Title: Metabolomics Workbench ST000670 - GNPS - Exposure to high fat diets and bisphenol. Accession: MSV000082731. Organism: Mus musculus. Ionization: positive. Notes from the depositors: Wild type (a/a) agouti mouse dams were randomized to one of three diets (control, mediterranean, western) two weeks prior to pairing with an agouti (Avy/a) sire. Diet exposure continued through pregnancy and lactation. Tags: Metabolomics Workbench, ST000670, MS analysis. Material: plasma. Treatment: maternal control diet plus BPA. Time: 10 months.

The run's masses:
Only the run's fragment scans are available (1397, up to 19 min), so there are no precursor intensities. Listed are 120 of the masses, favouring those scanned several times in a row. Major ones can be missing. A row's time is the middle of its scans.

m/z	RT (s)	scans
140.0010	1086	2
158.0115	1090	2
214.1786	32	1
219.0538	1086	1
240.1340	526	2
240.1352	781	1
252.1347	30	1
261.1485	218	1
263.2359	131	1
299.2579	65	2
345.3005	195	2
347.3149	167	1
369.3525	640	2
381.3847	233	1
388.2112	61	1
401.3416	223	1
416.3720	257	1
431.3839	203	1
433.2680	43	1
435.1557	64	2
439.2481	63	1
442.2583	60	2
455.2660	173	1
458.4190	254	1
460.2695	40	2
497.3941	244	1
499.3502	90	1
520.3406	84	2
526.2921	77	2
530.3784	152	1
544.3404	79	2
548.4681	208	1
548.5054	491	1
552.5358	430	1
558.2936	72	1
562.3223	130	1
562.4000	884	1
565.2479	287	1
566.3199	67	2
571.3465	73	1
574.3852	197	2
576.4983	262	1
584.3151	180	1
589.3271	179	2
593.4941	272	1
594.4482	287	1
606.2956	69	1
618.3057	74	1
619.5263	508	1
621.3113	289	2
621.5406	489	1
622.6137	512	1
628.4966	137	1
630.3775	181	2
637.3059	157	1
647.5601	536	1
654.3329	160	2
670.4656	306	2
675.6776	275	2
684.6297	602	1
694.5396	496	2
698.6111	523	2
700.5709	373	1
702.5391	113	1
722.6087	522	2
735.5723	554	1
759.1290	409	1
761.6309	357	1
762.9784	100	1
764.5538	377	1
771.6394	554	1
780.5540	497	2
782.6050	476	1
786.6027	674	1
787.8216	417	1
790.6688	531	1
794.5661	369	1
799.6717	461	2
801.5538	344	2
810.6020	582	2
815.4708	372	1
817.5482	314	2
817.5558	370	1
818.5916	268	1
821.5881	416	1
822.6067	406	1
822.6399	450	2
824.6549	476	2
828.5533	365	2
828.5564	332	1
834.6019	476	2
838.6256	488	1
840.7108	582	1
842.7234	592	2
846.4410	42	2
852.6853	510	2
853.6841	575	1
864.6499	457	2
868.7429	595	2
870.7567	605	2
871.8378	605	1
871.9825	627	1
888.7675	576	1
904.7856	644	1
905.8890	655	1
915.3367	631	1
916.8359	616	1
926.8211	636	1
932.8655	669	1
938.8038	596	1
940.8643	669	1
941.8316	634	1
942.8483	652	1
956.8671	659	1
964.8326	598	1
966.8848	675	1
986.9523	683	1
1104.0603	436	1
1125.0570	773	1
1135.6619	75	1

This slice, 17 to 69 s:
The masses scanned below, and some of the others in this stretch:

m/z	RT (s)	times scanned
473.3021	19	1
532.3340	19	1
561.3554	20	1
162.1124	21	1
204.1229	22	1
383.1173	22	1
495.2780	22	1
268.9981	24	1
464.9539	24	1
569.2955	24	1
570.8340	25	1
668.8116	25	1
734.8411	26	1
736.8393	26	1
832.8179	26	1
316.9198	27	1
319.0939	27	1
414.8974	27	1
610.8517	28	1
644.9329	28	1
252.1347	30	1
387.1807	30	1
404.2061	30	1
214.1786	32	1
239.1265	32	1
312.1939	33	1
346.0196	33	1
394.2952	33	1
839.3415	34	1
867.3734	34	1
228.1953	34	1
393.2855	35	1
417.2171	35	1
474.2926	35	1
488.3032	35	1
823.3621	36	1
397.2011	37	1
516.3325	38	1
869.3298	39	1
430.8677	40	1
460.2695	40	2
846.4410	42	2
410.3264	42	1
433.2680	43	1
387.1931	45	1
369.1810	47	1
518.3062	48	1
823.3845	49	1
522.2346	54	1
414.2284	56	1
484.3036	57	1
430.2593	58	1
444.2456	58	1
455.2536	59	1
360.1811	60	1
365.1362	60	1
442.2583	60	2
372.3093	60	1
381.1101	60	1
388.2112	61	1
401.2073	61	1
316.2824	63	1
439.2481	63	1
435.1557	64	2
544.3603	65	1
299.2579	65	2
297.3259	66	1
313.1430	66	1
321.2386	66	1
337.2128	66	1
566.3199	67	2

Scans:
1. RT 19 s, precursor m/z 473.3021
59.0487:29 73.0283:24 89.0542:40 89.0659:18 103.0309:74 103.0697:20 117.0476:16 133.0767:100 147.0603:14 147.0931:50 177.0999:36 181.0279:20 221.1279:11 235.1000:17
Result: By mass alone: 73.0283 C3H5O2+, 59.0487 C3H7O+.

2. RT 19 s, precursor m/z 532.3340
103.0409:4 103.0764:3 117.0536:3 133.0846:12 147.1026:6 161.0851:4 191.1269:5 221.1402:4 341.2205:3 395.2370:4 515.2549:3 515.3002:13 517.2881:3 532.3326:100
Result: Best ion formula, uncertain: C23H50NO12+. The call may need more than this one scan.

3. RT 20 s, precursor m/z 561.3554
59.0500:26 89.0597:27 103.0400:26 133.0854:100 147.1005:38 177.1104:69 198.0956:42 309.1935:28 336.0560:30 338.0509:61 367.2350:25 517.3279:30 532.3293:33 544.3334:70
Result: By mass alone: 103.0400 C4H7O3+, 89.0597 C4H9O2+, 59.0500 C3H7O+. Possible markers: 89.0597 (polyethylene glycol unit).

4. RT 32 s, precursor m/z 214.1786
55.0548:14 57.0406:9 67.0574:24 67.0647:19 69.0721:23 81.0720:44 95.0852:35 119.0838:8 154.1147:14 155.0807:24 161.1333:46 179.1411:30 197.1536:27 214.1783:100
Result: Mass differences fit H2O + NH3 to 179.1411. By mass alone: 95.0852 C7H11+.

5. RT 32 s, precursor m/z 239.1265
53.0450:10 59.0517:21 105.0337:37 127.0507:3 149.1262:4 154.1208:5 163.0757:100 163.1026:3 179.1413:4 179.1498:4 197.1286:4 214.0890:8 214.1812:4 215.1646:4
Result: Ion C13H19O4+, likely [M+H]+ of C13H18O4; structure open. This scan alone may not settle the call. Confidence 0.82.
Annotated peaks: 105.0337 = C7H5O+ (loss of C6H14O3); 163.0757 = C10H11O2+ (loss of C3H8O2)
Ranked candidates for C13H18O4 [M+H]+: 0.07 1-(2-hydroxypropoxy)propan-2-yl benzoate, CC(O)COCC(C)OC(=O)c1ccccc1; 0.03 3-(3-hydroxypropoxy)propyl benzoate, O=C(OCCCOCCCO)c1ccccc1; 0.90 something else

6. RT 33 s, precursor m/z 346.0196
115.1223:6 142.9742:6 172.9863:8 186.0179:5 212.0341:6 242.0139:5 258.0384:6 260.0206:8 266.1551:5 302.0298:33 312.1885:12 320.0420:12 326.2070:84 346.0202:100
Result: Mass differences fit CO2 to 302.0298. By mass alone: 115.1223 C6H15N2+.

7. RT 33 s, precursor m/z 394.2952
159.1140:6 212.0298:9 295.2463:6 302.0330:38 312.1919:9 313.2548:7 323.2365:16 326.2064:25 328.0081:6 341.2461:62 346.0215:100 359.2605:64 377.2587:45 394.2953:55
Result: Best ion formula, uncertain: C23H40NO4+.

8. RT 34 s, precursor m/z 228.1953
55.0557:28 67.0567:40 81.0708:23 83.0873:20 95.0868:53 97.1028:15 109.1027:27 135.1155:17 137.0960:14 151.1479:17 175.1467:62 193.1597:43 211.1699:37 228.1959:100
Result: Ion formula C13H26NO2+; adduct and structure open. This scan alone may not settle the call.

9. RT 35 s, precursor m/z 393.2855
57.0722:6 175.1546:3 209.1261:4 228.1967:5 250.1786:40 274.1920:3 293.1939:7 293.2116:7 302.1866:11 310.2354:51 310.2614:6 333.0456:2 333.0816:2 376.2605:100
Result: Mass differences fit NH3 to 376.2605. Candidate ion formulas, none certain: C21H37N4O3+ 0.82. If right, neutral C21H36N4O3, [M+H]+. Assuming C21H37N4O3+: peaks explained: 376.2605 C21H34N3O3+, 293.2116 C18H29O3+, 228.1967 C13H26NO2+.

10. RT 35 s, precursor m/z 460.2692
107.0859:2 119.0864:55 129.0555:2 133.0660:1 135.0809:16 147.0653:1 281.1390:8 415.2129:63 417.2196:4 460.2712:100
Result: Best ion formula, uncertain: C26H38NO6+. Confidence 0.59.
Annotated peaks: 119.0864 = C9H11+; 135.0809 = C9H11O+; 281.1390 = C15H21O5+ (loss of C11H17NO); 415.2129 = C24H31O6+ (loss of C2H7N); 460.2712 = precursor

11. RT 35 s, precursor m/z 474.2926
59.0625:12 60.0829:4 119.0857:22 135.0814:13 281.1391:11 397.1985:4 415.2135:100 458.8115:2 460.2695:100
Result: By mass alone: 135.0814 C9H11O+, 119.0857 C9H11+.

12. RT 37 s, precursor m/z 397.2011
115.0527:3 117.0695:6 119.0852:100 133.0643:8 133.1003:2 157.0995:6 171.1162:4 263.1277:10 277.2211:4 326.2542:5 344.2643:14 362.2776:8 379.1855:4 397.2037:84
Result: Ion formula C24H29O5+; adduct and structure open. This scan alone may not settle the call. Confidence 0.96.
Annotated peaks: 117.0695 = C9H9+; 119.0852 = C9H11+; 133.0643 = C9H9O+; 171.1162 = C13H15+; 263.1277 = C15H19O4+ (loss of C9H10O); 397.2037 = precursor

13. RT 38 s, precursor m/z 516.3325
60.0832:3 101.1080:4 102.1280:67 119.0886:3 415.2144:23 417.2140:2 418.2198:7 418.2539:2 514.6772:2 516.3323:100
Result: By mass alone: 102.1280 C6H16N+, 101.1080 C5H13N2+.

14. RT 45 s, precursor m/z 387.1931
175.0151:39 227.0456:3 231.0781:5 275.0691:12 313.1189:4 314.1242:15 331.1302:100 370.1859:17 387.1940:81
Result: Best ion formula, uncertain: C21H27N2O5+. Another ion of the same compound would help confirm this. Confidence 0.62.
Annotated peaks: 231.0781 = C12H11N2O3+ (loss of C9H16O2); 313.1189 = C17H17N2O4+ (loss of C4H10O); 314.1242 = C17H18N2O4+•; 331.1302 = C17H19N2O5+ (loss of C4H8); 387.1940 = precursor

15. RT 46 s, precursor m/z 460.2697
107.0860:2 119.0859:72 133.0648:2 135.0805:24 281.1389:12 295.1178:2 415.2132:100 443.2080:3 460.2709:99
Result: Best ion formula, uncertain: C26H38NO6+. Confidence 0.59.
Annotated peaks: 119.0859 = C9H11+; 135.0805 = C9H11O+; 281.1389 = C15H21O5+ (loss of C11H17NO); 415.2132 = C24H31O6+ (loss of C2H7N); 460.2709 = precursor

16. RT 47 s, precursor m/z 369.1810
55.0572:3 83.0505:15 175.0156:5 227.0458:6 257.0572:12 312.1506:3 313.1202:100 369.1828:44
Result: Best ion formula, uncertain: C21H25N2O4+. Confidence 0.73.
Annotated peaks: 227.0458 = C12H7N2O3+ (loss of C9H18O); 257.0572 = C13H9N2O4+ (loss of C8H16); 313.1202 = C17H17N2O4+ (loss of C4H8); 369.1828 = precursor

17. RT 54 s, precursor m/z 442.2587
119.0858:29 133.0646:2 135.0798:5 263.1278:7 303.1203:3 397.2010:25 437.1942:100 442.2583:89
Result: Mass differences fit C2H7N to 397.2010. By mass alone: 119.0858 C9H11+.

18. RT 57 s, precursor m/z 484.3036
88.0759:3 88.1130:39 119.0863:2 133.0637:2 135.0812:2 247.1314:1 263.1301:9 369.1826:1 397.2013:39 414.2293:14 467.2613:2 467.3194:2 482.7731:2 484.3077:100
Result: By mass alone: 135.0812 C9H11O+, 88.1130 C5H14N+, 88.0759 C4H10NO+.

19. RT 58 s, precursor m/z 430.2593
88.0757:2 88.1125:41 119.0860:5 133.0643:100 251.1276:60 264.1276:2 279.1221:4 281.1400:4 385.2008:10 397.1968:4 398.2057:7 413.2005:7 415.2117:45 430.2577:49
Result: Mass differences fit C2H7N to 385.2008. By mass alone: 119.0860 C9H11+, 88.1125 C5H14N+.

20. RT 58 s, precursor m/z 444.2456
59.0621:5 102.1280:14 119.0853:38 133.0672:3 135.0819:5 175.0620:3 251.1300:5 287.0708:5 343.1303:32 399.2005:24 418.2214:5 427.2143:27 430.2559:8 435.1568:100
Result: By mass alone: 119.0853 C9H11+, 102.1280 C6H16N+.

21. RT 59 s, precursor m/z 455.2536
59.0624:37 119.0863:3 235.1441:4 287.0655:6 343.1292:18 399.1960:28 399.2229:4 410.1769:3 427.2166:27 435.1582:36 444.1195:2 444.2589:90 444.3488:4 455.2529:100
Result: Ion formula C26H35N2O5+; adduct and structure open. Another ion of the same compound would help confirm this.

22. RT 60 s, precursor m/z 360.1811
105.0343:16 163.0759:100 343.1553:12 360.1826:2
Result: [M+NH4]+ of C20H22O5; a weak lead is Di(propylene glycol) dibenzoate, CC(COCC(C)OC(=O)c1ccccc1)OC(=O)c1ccccc1 or something close to it. Confidence 0.64.
Annotated peaks: 105.0343 = C7H5O+; 163.0759 = C10H11O2+ (loss of C10H15NO3); 343.1553 = C20H23O5+ (loss of NH3); 360.1826 = precursor
Ranked candidates for C20H22O5 [M+NH4]+: 0.29 Di(propylene glycol) dibenzoate, CC(COCC(C)OC(=O)c1ccccc1)OC(=O)c1ccccc1; 0.10 2-(2-benzoyloxypropoxy)propyl benzoate, CC(COC(=O)c1ccccc1)OCC(C)OC(=O)c1ccccc1; 0.08 2-(1-benzoyloxypropan-2-yloxy)propyl benzoate, CC(COC(=O)c1ccccc1)OC(C)COC(=O)c1ccccc1; 0.07 3-(3-benzoyloxypropoxy)propyl benzoate, O=C(OCCCOCCCOC(=O)c1ccccc1)c1ccccc1; 0.46 something else

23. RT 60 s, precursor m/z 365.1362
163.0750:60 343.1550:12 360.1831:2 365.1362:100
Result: Appears at about the same time as scan 22, and the two masses fit one molecule, C20H22O5, as [M+NH4]+ there and [M+Na]+ here. [M+Na]+ of C20H22O5; a weak lead is Di(propylene glycol) dibenzoate, CC(COCC(C)OC(=O)c1ccccc1)OC(=O)c1ccccc1 or something close to it. Another ion of the same compound would help confirm this. Confidence 0.60.
Annotated peaks: 163.0750 = C10H11O2+; 365.1362 = precursor

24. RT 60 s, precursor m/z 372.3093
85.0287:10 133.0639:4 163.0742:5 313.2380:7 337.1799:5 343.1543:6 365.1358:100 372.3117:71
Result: Best ion formula, uncertain: C21H42NO4+. This scan alone may not settle the call. Some main peaks are unassigned, so the spectrum may be mixed.

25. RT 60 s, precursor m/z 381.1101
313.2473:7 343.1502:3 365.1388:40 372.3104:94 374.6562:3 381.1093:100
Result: Elutes with scan 22, and together they fit one molecule, C20H22O5, as [M+NH4]+ there and [M+K]+ here. So this ion is probably C20H22KO5+.

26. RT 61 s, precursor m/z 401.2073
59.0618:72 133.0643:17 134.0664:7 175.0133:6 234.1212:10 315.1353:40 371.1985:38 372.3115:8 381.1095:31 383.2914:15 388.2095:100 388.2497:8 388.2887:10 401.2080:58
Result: Ion formula C22H29N2O5+; adduct and structure open. Another ion of the same compound would help confirm this.

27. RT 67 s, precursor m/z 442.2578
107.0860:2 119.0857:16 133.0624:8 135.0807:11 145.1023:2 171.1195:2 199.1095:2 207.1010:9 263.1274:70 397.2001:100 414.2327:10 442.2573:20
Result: Best ion formula, uncertain: C26H36NO5+. Confidence 0.56.
Annotated peaks: 119.0857 = C9H11+; 135.0807 = C9H11O+; 207.1010 = C12H15O3+; 263.1274 = C15H19O4+ (loss of C11H17NO); 397.2001 = C24H29O5+ (loss of C2H7N); 442.2573 = precursor

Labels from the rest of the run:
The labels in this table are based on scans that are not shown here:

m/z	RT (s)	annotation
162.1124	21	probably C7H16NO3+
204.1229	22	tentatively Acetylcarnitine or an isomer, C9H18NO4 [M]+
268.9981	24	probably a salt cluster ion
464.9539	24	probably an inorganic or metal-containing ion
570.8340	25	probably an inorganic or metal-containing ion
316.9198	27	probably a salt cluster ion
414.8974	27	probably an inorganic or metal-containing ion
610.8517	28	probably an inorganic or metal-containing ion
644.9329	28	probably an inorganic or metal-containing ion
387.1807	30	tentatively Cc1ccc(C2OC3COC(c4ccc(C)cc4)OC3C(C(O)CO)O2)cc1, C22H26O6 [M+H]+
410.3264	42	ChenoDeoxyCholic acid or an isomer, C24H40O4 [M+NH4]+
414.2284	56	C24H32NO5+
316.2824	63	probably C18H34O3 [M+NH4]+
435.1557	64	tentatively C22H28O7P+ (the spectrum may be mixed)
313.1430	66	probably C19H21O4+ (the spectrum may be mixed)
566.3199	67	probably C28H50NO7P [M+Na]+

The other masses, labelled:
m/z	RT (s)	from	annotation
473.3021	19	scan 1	no label
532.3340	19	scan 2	tentatively C23H50NO12+
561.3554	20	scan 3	no label
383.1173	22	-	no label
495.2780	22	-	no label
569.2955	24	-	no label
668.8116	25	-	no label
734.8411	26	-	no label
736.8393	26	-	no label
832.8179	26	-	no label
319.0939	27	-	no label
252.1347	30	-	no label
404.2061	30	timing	probably [M+NH4]+ of the molecule that gives 387.1807 (C22H26O6)
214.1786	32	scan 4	no label
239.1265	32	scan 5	probably C13H18O4 [M+H]+
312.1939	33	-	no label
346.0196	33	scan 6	no label
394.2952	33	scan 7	tentatively C23H40NO4+
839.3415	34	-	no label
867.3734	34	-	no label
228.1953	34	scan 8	probably C13H26NO2+
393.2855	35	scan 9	no label
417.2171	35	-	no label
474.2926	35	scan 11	no label
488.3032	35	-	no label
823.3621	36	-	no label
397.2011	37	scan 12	probably C24H29O5+
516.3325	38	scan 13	no label
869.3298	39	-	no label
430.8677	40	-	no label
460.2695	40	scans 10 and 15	tentatively C26H38NO6+
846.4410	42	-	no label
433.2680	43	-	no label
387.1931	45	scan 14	tentatively C21H27N2O5+
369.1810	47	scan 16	tentatively C21H25N2O4+
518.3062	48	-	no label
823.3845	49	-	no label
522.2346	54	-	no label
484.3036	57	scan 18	no label
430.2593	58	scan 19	no label
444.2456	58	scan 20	no label
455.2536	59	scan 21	probably C26H35N2O5+
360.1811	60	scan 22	tentatively Di(propylene glycol) dibenzoate or an isomer, C20H22O5 [M+NH4]+, usually a lab contaminant
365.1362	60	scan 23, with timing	probably [M+Na]+ of the molecule that gives 360.1811 (tentatively Di(propylene glycol) dibenzoate or an isomer), usually a lab contaminant
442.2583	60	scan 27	tentatively C26H36NO5+
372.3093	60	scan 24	tentatively C21H42NO4+ (the spectrum may be mixed)
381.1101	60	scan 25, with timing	probably [M+K]+ of the molecule that gives 360.1811 (tentatively Di(propylene glycol) dibenzoate or an isomer), usually a lab contaminant
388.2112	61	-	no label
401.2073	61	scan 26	probably C22H29N2O5+
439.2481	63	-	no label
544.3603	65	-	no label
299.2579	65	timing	probably [M+H]+ of the molecule that gives 316.2824 (C18H34O3)
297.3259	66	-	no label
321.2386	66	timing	probably [M+Na]+ of the molecule that gives 316.2824 (C18H34O3)
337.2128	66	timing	probably [M+K]+ of the molecule that gives 316.2824 (C18H34O3)

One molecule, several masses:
- At 30 s, 2 masses probably come from one molecule, tentatively Cc1ccc(C2OC3COC(c4ccc(C)cc4)OC3C(C(O)CO)O2)cc1 (C22H26O6): 387.1807 [M+H]+ and 404.2061 [M+NH4]+.
- At 60 s, 3 masses probably come from one molecule, tentatively Di(propylene glycol) dibenzoate or an isomer (C20H22O5), usually a lab contaminant: 360.1811 [M+NH4]+, 365.1362 [M+Na]+ and 381.1101 [M+K]+.
- At 63 s, 4 masses probably come from one molecule, C18H34O3: 316.2824 [M+NH4]+, 299.2579 [M+H]+, 321.2386 [M+Na]+ and 337.2128 [M+K]+.